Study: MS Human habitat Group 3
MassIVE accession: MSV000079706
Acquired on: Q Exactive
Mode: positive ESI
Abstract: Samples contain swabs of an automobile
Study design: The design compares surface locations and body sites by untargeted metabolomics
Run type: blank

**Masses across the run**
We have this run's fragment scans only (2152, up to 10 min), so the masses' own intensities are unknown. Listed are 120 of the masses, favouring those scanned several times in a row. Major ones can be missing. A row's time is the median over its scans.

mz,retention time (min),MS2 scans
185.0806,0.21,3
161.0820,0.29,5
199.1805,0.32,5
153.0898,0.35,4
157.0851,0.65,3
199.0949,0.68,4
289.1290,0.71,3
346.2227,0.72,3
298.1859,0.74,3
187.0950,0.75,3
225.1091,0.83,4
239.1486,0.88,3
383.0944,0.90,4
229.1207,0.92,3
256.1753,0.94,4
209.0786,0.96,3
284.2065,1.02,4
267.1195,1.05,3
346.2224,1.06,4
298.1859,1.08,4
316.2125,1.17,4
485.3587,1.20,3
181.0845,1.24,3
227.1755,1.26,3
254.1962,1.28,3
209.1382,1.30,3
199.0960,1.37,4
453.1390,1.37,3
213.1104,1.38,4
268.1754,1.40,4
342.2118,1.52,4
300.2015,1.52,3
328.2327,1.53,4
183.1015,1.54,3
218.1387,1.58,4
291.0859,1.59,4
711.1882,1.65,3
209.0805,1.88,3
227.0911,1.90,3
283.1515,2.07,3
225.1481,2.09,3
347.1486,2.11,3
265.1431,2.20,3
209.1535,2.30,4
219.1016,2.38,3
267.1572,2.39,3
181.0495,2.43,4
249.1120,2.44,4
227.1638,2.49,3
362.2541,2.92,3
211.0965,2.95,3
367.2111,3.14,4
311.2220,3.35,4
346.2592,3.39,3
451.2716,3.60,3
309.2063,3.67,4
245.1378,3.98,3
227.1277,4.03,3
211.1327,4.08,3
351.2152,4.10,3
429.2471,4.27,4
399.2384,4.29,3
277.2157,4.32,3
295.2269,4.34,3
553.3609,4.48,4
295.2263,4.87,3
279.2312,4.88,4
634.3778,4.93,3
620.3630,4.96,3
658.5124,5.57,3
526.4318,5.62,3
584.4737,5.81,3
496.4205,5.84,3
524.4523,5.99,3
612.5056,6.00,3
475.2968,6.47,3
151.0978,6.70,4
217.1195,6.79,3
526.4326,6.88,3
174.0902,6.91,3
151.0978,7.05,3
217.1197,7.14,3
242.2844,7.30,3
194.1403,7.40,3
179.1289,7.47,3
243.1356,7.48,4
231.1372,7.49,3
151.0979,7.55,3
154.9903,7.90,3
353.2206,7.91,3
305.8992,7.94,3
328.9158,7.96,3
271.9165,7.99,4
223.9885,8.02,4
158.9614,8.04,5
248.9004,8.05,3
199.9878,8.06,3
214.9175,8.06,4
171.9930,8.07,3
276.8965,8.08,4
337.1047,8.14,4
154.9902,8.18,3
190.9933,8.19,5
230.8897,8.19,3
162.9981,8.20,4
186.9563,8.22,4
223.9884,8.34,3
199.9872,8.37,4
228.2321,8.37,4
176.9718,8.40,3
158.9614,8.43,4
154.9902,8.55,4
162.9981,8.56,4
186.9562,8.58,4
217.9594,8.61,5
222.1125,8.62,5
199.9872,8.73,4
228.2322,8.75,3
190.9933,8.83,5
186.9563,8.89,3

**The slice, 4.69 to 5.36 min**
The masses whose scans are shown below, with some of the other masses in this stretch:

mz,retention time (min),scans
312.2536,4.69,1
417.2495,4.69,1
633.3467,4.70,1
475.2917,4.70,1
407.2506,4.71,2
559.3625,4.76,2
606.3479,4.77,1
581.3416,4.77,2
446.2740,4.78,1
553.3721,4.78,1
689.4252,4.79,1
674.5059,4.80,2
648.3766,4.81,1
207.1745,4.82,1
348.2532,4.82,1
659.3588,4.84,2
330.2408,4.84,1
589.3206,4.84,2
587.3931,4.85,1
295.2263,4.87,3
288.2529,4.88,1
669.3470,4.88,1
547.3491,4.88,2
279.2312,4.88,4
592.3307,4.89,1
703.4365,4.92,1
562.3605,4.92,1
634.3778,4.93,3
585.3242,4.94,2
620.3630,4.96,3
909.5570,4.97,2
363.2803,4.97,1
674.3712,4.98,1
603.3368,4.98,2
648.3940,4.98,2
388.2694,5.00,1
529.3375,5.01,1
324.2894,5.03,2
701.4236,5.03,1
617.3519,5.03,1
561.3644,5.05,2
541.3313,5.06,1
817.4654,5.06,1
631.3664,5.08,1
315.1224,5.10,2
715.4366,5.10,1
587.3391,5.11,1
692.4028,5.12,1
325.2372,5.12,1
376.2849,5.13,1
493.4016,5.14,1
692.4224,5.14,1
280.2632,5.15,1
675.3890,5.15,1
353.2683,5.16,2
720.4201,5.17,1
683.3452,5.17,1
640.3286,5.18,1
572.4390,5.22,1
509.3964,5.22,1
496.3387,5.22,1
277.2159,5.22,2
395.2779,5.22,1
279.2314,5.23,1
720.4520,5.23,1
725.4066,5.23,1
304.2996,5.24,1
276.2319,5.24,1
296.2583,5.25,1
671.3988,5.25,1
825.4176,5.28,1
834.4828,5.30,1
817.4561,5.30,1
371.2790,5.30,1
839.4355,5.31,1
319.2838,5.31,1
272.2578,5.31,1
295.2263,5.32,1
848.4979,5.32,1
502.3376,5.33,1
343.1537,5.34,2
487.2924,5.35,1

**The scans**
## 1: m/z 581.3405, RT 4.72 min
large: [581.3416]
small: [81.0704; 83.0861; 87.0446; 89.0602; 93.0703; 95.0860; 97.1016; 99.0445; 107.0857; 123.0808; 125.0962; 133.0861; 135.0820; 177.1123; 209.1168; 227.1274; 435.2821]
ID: Precursor loses C6H10O4 to 435.2821. Fragments with one fitting formula: 125.0962 C8H13O+, 123.0808 C8H11O+, 107.0857 C8H11+, 99.0445 C5H7O2+, 97.1016 C7H13+, 95.0860 C7H11+, 93.0703 C7H9+, 89.0602 C4H9O2+, 87.0446 C4H7O2+, 83.0861 C6H11+, 81.0704 C6H9+. Commonly read as 89.0602 (polyethylene glycol unit), though other structures fit.

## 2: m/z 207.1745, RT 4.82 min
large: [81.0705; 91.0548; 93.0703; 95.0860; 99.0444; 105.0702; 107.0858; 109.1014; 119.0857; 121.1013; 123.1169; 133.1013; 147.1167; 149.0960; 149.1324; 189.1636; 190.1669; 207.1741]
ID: The ion is C14H23O+. Confidence 1.00.
Peak assignments: 81.0705 C6H9+ | 91.0548 C7H7+ | 93.0703 C7H9+ | 95.0860 C7H11+ | 105.0702 C8H9+ | 107.0858 C8H11+ | 109.1014 C8H13+ | 119.0857 C9H11+ | 121.1013 C9H13+ | 123.1169 C9H15+ | 147.1167 C11H15+ | 149.0960 C10H13O+ | 149.1324 C11H17+ | 189.1636 C14H21+ | 207.1741 C14H23O+ precursor

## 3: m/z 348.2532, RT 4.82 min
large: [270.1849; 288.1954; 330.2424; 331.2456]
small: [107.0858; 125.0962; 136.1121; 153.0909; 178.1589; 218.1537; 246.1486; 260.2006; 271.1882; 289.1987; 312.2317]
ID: The ion is C21H34NO3+. Confidence 1.00.
Peak assignments: 107.0858 C8H11+ | 136.1121 C9H14N+ | 178.1589 C12H20N+ | 246.1486 C15H20NO2+ | 260.2006 C17H26NO+ | 270.1849 C18H24NO+ | 288.1954 C18H26NO2+ | 330.2424 C21H32NO2+

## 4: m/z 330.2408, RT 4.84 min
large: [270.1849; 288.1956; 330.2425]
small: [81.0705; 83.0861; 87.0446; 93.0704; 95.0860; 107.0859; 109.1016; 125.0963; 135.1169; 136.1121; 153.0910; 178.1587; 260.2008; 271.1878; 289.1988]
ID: Tentative composition C21H32NO2+. Confidence 0.60.
Peak assignments: 81.0705 C6H9+ | 83.0861 C6H11+ | 87.0446 C4H7O2+ | 93.0704 C7H9+ | 95.0860 C7H11+ | 107.0859 C8H11+ | 109.1016 C8H13+ | 125.0963 C8H13O+ | 135.1169 C10H15+ | 136.1121 C9H14N+ | 153.0910 C9H13O2+ | 178.1587 C12H20N+ | 260.2008 C17H26NO+ | 270.1849 C18H24NO+ | 288.1956 C18H26NO2+ | 330.2425 C21H32NO2+ precursor

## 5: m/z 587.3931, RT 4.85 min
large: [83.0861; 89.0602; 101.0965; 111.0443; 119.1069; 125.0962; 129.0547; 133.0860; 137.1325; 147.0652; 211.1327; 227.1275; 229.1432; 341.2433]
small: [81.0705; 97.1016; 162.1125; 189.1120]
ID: Tentative composition C33H56NaO7+. The call may need more than this one scan. Confidence 0.58.
Peak assignments: 81.0705 C6H9+ | 83.0861 C6H11+ | 97.1016 C7H13+ | 101.0965 C6H13O+ | 111.0443 C6H7O2+ | 119.1069 C6H15O2+ | 125.0962 C8H13O+ | 129.0547 C6H9O3+ | 137.1325 C10H17+ | 147.0652 C6H11O4+ | 189.1120 C9H17O4+ | 211.1327 C12H19O3+ | 227.1275 C12H19O4+ | 229.1432 C12H21O4+

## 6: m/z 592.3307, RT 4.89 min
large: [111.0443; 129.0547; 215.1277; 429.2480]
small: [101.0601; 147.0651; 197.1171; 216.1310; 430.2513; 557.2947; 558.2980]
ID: Likely formula C28H46O12 ([M+NH4]+, ion C28H50NO12+). Confidence 0.92.
Peak assignments: 101.0601 C5H9O2+ | 111.0443 C6H7O2+ | 129.0547 C6H9O3+ | 147.0651 C6H11O4+ | 197.1171 C11H17O3+ | 215.1277 C11H19O4+ | 429.2480 C22H37O8+ | 557.2947 C28H45O11+
Possible structures for C28H46O12 [M+NH4]+ (probability): CC(C)(COC(=O)CCCCC(=O)O)COC(=O)CCCCC(=O)OCC(C)(C)COC(=O)CCCCC(=O)O (in silico) (22%) | other (78%)

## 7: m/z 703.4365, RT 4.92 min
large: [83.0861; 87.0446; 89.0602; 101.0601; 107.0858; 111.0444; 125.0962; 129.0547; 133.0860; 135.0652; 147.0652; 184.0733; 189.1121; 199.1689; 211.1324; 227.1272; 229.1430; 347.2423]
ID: Fragments with one fitting formula: 129.0547 C6H9O3+, 125.0962 C8H13O+, 111.0444 C6H7O2+, 107.0858 C8H11+, 101.0601 C5H9O2+, 89.0602 C4H9O2+, 87.0446 C4H7O2+, 83.0861 C6H11+. Commonly read as 89.0602 (polyethylene glycol unit), though other structures fit. Tentative formulas, best first: C35H63N2O12+, score 0.24.

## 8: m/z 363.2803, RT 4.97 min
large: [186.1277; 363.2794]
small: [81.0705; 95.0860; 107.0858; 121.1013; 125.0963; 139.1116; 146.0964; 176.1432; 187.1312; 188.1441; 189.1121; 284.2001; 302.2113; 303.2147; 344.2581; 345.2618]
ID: Likely formula C25H34N2 ([M+H]+, ion C25H35N2+). Confidence 0.75.
Peak assignments: 95.0860 C7H11+ | 146.0964 C10H12N+ | 176.1432 C12H18N+ | 186.1277 C13H16N+ | 188.1441 C13H18N+ | 363.2794 C25H35N2+ precursor

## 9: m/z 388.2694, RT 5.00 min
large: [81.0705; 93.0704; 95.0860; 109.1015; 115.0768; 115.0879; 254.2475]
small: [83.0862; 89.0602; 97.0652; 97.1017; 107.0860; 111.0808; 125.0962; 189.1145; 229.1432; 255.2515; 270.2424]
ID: Tentative composition C20H38NO6+. Confidence 0.57.
Peak assignments: 81.0705 C6H9+ | 83.0862 C6H11+ | 89.0602 C4H9O2+ | 93.0704 C7H9+ | 95.0860 C7H11+ | 97.0652 C6H9O+ | 97.1017 C7H13+ | 107.0860 C8H11+ | 109.1015 C8H13+ | 111.0808 C7H11O+ | 125.0962 C8H13O+ | 189.1145 C12H15NO+• | 229.1432 C12H21O4+ | 254.2475 C16H32NO+ | 270.2424 C16H32NO2+

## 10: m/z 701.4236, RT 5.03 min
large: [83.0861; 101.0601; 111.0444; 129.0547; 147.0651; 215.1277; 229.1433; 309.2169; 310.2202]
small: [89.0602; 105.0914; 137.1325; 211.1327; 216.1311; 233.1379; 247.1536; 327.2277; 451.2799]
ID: Fragments with one fitting formula: 137.1325 C10H17+, 129.0547 C6H9O3+, 111.0444 C6H7O2+, 105.0914 C5H13O2+, 101.0601 C5H9O2+, 89.0602 C4H9O2+, 83.0861 C6H11+.

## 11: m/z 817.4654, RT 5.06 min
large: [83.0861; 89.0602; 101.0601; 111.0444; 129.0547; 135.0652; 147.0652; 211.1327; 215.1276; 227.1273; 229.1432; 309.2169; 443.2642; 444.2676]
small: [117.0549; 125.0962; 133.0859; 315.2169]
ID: Fragments with one fitting formula: 129.0547 C6H9O3+, 125.0962 C8H13O+, 117.0549 C5H9O3+, 111.0444 C6H7O2+, 101.0601 C5H9O2+, 89.0602 C4H9O2+, 83.0861 C6H11+. Commonly read as 89.0602 (polyethylene glycol unit), though other structures fit.

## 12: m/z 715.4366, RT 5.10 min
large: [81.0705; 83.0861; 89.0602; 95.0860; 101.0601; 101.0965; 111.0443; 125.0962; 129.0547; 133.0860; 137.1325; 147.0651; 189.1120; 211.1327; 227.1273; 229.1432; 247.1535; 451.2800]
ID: Fragments with one fitting formula: 137.1325 C10H17+, 129.0547 C6H9O3+, 125.0962 C8H13O+, 111.0443 C6H7O2+, 101.0965 C6H13O+, 101.0601 C5H9O2+, 95.0860 C7H11+, 89.0602 C4H9O2+, 83.0861 C6H11+, 81.0705 C6H9+. Commonly read as 89.0602 (polyethylene glycol unit), though other structures fit. Tentative formulas, best first: C36H63N2O12+, score 0.24.

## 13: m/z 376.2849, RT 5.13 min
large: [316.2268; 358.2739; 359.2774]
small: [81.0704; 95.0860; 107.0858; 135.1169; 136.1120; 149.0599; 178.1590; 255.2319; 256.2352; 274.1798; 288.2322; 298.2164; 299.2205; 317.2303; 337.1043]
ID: Likely formula C23H37NO3 ([M+H]+, ion C23H38NO3+). Confidence 0.92.
Peak assignments: 95.0860 C7H11+ | 136.1120 C9H14N+ | 178.1590 C12H20N+ | 274.1798 C17H24NO2+ | 288.2322 C19H30NO+ | 298.2164 C20H28NO+ | 316.2268 C20H30NO2+ | 358.2739 C23H36NO2+
Possible structures for C23H37NO3 [M+H]+ (probability): CC(C)c1cccc(C(C)C)c1NC(=O)CCCCCCCCCC(=O)O (in silico) (11%) | other (89%)

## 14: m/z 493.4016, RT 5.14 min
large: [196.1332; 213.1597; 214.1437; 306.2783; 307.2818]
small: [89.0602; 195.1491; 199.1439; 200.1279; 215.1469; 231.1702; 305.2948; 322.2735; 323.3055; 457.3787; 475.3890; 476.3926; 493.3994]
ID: Tentative formulas, best first: C29H53N2O4+, score 0.71. If right, neutral C29H52N2O4, [M+H]+. If C29H53N2O4+: fragments: 475.3890 C29H51N2O3+, 457.3787 C29H49N2O2+, 323.3055 C20H39N2O+, 322.2735 C20H36NO2+, 306.2783 C20H36NO+, 305.2948 C20H37N2+, 231.1702 C11H23N2O3+, 214.1437 C11H20NO3+, 213.1597 C11H21N2O2+, 200.1279 C10H18NO3+, 199.1439 C10H19N2O2+, 196.1332 C11H18NO2+, 195.1491 C11H19N2O+.

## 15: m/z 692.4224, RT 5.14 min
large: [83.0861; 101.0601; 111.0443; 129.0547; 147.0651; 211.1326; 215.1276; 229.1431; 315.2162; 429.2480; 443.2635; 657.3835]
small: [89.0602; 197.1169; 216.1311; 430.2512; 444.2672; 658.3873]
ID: Likely formula C34H58O13 ([M+NH4]+, ion C34H62NO13+). Confidence 0.97.
Peak assignments: 83.0861 C6H11+ | 89.0602 C4H9O2+ | 101.0601 C5H9O2+ | 111.0443 C6H7O2+ | 129.0547 C6H9O3+ | 147.0651 C6H11O4+ | 197.1169 C11H17O3+ | 211.1326 C12H19O3+ | 215.1276 C11H19O4+ | 229.1431 C12H21O4+ | 315.2162 C17H31O5+ | 429.2480 C22H37O8+ | 443.2635 C23H39O8+ | 657.3835 C34H57O12+

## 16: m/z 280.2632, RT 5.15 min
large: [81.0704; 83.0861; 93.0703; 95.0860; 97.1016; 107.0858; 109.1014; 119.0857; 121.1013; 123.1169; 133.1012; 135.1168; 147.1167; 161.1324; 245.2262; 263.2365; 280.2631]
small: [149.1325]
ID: The ion is C18H34NO+. Confidence 0.99.
Peak assignments: 81.0704 C6H9+ | 83.0861 C6H11+ | 93.0703 C7H9+ | 95.0860 C7H11+ | 97.1016 C7H13+ | 107.0858 C8H11+ | 109.1014 C8H13+ | 119.0857 C9H11+ | 121.1013 C9H13+ | 123.1169 C9H15+ | 135.1168 C10H15+ | 147.1167 C11H15+ | 149.1325 C11H17+ | 245.2262 C18H29+ | 263.2365 C18H31O+ | 280.2631 C18H34NO+ precursor

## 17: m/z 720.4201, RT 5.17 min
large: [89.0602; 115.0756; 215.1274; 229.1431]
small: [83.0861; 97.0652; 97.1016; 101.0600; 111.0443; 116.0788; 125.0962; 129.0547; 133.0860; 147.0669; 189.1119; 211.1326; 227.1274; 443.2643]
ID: Fragments with one fitting formula: 147.0669 C7H7N4+, 129.0547 C6H9O3+, 125.0962 C8H13O+, 115.0756 C6H11O2+, 111.0443 C6H7O2+, 101.0600 C5H9O2+, 97.1016 C7H13+, 97.0652 C6H9O+, 89.0602 C4H9O2+, 83.0861 C6H11+. Commonly read as 89.0602 (polyethylene glycol unit), though other structures fit. Tentative formulas, best first: C39H59N3NaO8+, score 0.27.

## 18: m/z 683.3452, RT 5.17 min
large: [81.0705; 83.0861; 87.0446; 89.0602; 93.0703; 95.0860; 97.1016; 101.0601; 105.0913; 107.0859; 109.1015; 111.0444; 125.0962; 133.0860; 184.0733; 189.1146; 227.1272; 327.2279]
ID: Fragments with one fitting formula: 125.0962 C8H13O+, 111.0444 C6H7O2+, 109.1015 C8H13+, 107.0859 C8H11+, 105.0913 C5H13O2+, 101.0601 C5H9O2+, 97.1016 C7H13+, 95.0860 C7H11+, 93.0703 C7H9+, 89.0602 C4H9O2+, 87.0446 C4H7O2+, 83.0861 C6H11+, 81.0705 C6H9+. Commonly read as 89.0602 (polyethylene glycol unit), though other structures fit.

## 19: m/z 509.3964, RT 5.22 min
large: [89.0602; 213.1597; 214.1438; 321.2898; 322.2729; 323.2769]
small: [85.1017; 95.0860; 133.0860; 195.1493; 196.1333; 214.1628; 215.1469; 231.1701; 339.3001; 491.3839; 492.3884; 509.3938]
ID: Fragments with one fitting formula: 89.0602 C4H9O2+. Commonly read as 89.0602 (polyethylene glycol unit), though other structures fit.

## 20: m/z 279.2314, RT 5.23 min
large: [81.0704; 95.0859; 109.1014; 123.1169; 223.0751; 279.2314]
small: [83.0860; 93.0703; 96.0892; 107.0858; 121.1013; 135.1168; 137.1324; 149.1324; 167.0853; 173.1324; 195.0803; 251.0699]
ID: Probably FA 18:3, C18H30O2, as [M+H]+. Confidence 0.82.
Peak assignments: 81.0704 C6H9+ | 83.0860 C6H11+ | 93.0703 C7H9+ | 95.0859 C7H11+ | 107.0858 C8H11+ | 109.1014 C8H13+ | 121.1013 C9H13+ | 123.1169 C9H15+ | 135.1168 C10H15+ | 137.1324 C10H17+ | 149.1324 C11H17+ | 279.2314 C18H31O2+ precursor

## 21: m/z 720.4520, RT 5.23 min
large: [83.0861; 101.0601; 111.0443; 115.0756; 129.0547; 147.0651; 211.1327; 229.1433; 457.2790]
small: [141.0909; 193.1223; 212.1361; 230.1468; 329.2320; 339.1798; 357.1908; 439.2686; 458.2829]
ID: Likely formula C36H62O13 ([M+NH4]+, ion C36H66NO13+). Confidence 0.96.
Peak assignments: 83.0861 C6H11+ | 101.0601 C5H9O2+ | 111.0443 C6H7O2+ | 115.0756 C6H11O2+ | 129.0547 C6H9O3+ | 141.0909 C8H13O2+ | 147.0651 C6H11O4+ | 193.1223 C12H17O2+ | 211.1327 C12H19O3+ | 229.1433 C12H21O4+ | 329.2320 C18H33O5+ | 339.1798 C18H27O6+ | 357.1908 C18H29O7+ | 439.2686 C24H39O7+ | 457.2790 C24H41O8+

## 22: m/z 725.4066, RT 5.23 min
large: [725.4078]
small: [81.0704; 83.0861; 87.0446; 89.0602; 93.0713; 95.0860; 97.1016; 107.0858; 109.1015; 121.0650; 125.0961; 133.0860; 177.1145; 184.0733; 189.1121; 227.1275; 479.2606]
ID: Elutes with scan 21, and together they fit one molecule, C36H62O13, as [M+NH4]+ there and [M+Na]+ here. So this ion is probably C36H62NaO13+.
Peak assignments: 81.0704 C6H9+ | 83.0861 C6H11+ | 87.0446 C4H7O2+ | 89.0602 C4H9O2+ | 95.0860 C7H11+ | 97.1016 C7H13+ | 107.0858 C8H11+ | 109.1015 C8H13+ | 121.0650 C8H9O+ | 125.0961 C8H13O+ | 189.1121 C9H17O4+ | 227.1275 C12H19O4+ | 479.2606 C24H40NaO8+ | 725.4078 C36H62NaO13+ precursor

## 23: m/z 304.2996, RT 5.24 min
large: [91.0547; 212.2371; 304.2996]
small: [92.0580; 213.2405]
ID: The ion is C21H38N+. Confidence 1.00.
Peak assignments: 91.0547 C7H7+ | 212.2371 C14H30N+ | 304.2996 C21H38N+ precursor

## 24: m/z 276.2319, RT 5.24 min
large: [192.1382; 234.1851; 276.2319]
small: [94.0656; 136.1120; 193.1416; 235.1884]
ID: The ion is C18H30NO+. Confidence 0.99.
Peak assignments: 94.0656 C6H8N+ | 192.1382 C12H18NO+ | 234.1851 C15H24NO+ | 276.2319 C18H30NO+ precursor

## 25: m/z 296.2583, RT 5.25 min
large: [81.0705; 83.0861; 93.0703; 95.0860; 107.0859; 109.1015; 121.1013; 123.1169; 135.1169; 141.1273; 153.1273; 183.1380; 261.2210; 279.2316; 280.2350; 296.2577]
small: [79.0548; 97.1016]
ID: Appears at about the same time as scan 20, and together they fit one molecule, C18H30O2, as [M+H]+ there and [M+NH4]+ here. That would make the ion C18H34NO2+.
Peak assignments: 79.0548 C6H7+ | 81.0705 C6H9+ | 83.0861 C6H11+ | 93.0703 C7H9+ | 95.0860 C7H11+ | 97.1016 C7H13+ | 107.0859 C8H11+ | 109.1015 C8H13+ | 121.1013 C9H13+ | 123.1169 C9H15+ | 135.1169 C10H15+ | 141.1273 C9H17O+ | 153.1273 C10H17O+ | 183.1380 C11H19O2+ | 261.2210 C18H29O+ | 279.2316 C18H31O2+ | 296.2577 C18H34NO2+ precursor

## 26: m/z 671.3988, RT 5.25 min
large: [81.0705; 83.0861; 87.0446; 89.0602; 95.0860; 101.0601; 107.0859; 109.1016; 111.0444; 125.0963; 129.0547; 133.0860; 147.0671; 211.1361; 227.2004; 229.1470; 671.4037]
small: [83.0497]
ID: Tentative composition C35H59O12+. Another ion of the same compound would help confirm this. Confidence 0.80.
Peak assignments: 81.0705 C6H9+ | 83.0497 C5H7O+ | 83.0861 C6H11+ | 87.0446 C4H7O2+ | 89.0602 C4H9O2+ | 95.0860 C7H11+ | 101.0601 C5H9O2+ | 107.0859 C8H11+ | 109.1016 C8H13+ | 111.0444 C6H7O2+ | 125.0963 C8H13O+ | 129.0547 C6H9O3+ | 227.2004 C14H27O2+ | 671.4037 C35H59O12+ precursor

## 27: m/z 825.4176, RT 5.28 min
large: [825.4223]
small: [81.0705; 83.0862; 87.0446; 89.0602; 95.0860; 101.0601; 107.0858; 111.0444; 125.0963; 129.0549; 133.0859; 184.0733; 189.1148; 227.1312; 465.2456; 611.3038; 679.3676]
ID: Fragments with one fitting formula: 129.0549 C6H9O3+, 125.0963 C8H13O+, 111.0444 C6H7O2+, 107.0858 C8H11+, 101.0601 C5H9O2+, 95.0860 C7H11+, 89.0602 C4H9O2+, 87.0446 C4H7O2+, 83.0862 C6H11+, 81.0705 C6H9+. Commonly read as 89.0602 (polyethylene glycol unit), though other structures fit.

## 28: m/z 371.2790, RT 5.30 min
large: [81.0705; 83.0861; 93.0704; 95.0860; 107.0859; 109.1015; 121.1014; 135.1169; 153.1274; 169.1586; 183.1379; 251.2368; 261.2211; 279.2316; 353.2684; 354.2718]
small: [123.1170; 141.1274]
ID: Likely formula C21H38O5 ([M+H]+, ion C21H39O5+). Confidence 0.87.
Peak assignments: 81.0705 C6H9+ | 83.0861 C6H11+ | 93.0704 C7H9+ | 95.0860 C7H11+ | 107.0859 C8H11+ | 109.1015 C8H13+ | 121.1014 C9H13+ | 123.1170 C9H15+ | 135.1169 C10H15+ | 141.1274 C9H17O+ | 153.1274 C10H17O+ | 169.1586 C11H21O+ | 183.1379 C11H19O2+ | 251.2368 C17H31O+ | 261.2211 C18H29O+ | 279.2316 C18H31O2+ | 353.2684 C21H37O4+

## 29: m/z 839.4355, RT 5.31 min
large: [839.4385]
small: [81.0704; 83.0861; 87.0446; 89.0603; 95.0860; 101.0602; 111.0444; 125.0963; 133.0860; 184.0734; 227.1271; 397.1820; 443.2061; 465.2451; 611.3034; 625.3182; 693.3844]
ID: Fragments with one fitting formula: 125.0963 C8H13O+, 111.0444 C6H7O2+, 101.0602 C5H9O2+, 95.0860 C7H11+, 89.0603 C4H9O2+, 87.0446 C4H7O2+, 83.0861 C6H11+, 81.0704 C6H9+. Commonly read as 89.0603 (polyethylene glycol unit), though other structures fit.

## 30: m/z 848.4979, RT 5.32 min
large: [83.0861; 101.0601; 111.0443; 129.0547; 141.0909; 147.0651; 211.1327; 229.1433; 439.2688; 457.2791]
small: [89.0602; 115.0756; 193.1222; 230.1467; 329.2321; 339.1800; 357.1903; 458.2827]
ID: Tentative composition C42H74NO16+. Another ion of the same compound would help confirm this. Confidence 0.59.
Peak assignments: 83.0861 C6H11+ | 89.0602 C4H9O2+ | 101.0601 C5H9O2+ | 111.0443 C6H7O2+ | 115.0756 C6H11O2+ | 129.0547 C6H9O3+ | 141.0909 C8H13O2+ | 147.0651 C6H11O4+ | 193.1222 C12H17O2+ | 211.1327 C12H19O3+ | 229.1433 C12H21O4+ | 329.2321 C18H33O5+ | 339.1800 C18H27O6+ | 357.1903 C18H29O7+ | 439.2688 C24H39O7+ | 457.2791 C24H41O8+

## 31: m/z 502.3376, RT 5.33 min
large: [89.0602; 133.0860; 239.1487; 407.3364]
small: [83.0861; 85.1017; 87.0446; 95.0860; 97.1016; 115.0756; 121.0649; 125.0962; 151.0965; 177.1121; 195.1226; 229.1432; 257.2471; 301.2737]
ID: Tentative formulas, best first: C26H48NO8+, score 0.84. If C26H48NO8+: peaks explained: 257.2471 C16H33O2+, 239.1487 C10H23O6+, 177.1121 C8H17O4+, 125.0962 C8H13O+, 121.0649 C8H9O+, 115.0756 C6H11O2+, 97.1016 C7H13+, 89.0602 C4H9O2+, 87.0446 C4H7O2+, 85.1017 C6H13+, 83.0861 C6H11+.

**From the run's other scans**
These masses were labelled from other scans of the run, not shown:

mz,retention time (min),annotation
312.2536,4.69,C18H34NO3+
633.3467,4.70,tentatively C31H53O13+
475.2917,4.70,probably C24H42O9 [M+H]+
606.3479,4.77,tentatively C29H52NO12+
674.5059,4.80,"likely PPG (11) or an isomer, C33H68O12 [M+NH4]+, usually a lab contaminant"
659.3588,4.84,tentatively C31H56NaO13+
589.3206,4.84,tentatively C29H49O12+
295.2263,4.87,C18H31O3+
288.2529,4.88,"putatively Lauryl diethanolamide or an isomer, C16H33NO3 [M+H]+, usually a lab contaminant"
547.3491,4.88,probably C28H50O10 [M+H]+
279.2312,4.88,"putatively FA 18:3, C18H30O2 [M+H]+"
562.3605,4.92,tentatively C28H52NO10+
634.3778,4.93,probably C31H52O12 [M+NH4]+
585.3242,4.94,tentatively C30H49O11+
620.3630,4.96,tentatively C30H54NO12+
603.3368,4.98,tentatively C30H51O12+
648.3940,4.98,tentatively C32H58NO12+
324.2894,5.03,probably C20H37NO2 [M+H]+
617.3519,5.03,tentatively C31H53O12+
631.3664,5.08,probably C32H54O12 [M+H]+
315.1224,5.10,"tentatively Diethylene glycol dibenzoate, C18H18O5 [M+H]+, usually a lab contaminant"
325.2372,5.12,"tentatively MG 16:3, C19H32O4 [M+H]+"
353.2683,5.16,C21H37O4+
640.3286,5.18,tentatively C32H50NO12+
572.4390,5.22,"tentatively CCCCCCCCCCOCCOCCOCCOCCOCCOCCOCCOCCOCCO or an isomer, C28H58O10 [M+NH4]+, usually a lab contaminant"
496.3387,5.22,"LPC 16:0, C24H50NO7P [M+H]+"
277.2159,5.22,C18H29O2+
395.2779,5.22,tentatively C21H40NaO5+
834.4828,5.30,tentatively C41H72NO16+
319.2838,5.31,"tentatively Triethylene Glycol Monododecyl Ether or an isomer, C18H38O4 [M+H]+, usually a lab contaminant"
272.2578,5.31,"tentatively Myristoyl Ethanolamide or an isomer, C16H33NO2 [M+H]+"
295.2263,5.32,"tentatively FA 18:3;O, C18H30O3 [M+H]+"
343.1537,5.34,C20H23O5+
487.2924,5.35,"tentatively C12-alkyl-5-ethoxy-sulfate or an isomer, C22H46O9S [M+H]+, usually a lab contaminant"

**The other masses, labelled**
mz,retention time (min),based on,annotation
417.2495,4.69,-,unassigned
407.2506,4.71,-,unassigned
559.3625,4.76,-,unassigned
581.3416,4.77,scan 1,unassigned
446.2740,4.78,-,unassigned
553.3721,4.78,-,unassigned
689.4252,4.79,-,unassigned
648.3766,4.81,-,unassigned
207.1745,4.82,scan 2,C14H23O+
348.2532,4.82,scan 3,C21H34NO3+
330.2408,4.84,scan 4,tentatively C21H32NO2+
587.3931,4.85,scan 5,tentatively C33H56NaO7+
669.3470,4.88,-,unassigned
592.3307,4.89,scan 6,probably C28H46O12 [M+NH4]+
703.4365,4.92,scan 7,unassigned
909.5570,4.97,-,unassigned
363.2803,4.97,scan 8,probably C25H34N2 [M+H]+
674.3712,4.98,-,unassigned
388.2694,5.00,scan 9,tentatively C20H38NO6+
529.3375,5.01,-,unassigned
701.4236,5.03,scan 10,unassigned
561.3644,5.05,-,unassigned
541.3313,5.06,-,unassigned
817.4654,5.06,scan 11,unassigned
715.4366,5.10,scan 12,unassigned
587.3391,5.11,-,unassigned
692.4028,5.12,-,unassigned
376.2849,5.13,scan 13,probably C23H37NO3 [M+H]+
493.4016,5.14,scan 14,unassigned
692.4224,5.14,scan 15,probably C34H58O13 [M+NH4]+
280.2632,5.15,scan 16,C18H34NO+
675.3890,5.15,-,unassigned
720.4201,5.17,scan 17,unassigned
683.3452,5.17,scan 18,unassigned
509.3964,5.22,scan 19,unassigned
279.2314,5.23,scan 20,"likely FA 18:3, C18H30O2 [M+H]+"
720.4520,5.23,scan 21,probably C36H62O13 [M+NH4]+
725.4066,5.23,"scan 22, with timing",probably [M+Na]+ of the molecule that gives 720.4520 (C36H62O13)
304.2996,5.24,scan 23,C21H38N+
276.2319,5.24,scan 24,C18H30NO+
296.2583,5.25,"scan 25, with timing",probably [M+NH4]+ of the molecule that gives 279.2314 (likely FA 18:3)
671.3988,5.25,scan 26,tentatively C35H59O12+
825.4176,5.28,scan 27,unassigned
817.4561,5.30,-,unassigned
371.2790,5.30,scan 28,probably C21H38O5 [M+H]+
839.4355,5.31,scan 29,unassigned
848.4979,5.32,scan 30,tentatively C42H74NO16+
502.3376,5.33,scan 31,unassigned

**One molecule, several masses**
- At 5.23 min, 2 masses probably come from one molecule, likely FA 18:3 (C18H30O2): 279.2314 [M+H]+ and 296.2583 [M+NH4]+.
- At 5.23 min, 2 masses probably come from one molecule, C36H62O13: 720.4520 [M+NH4]+ and 725.4066 [M+Na]+.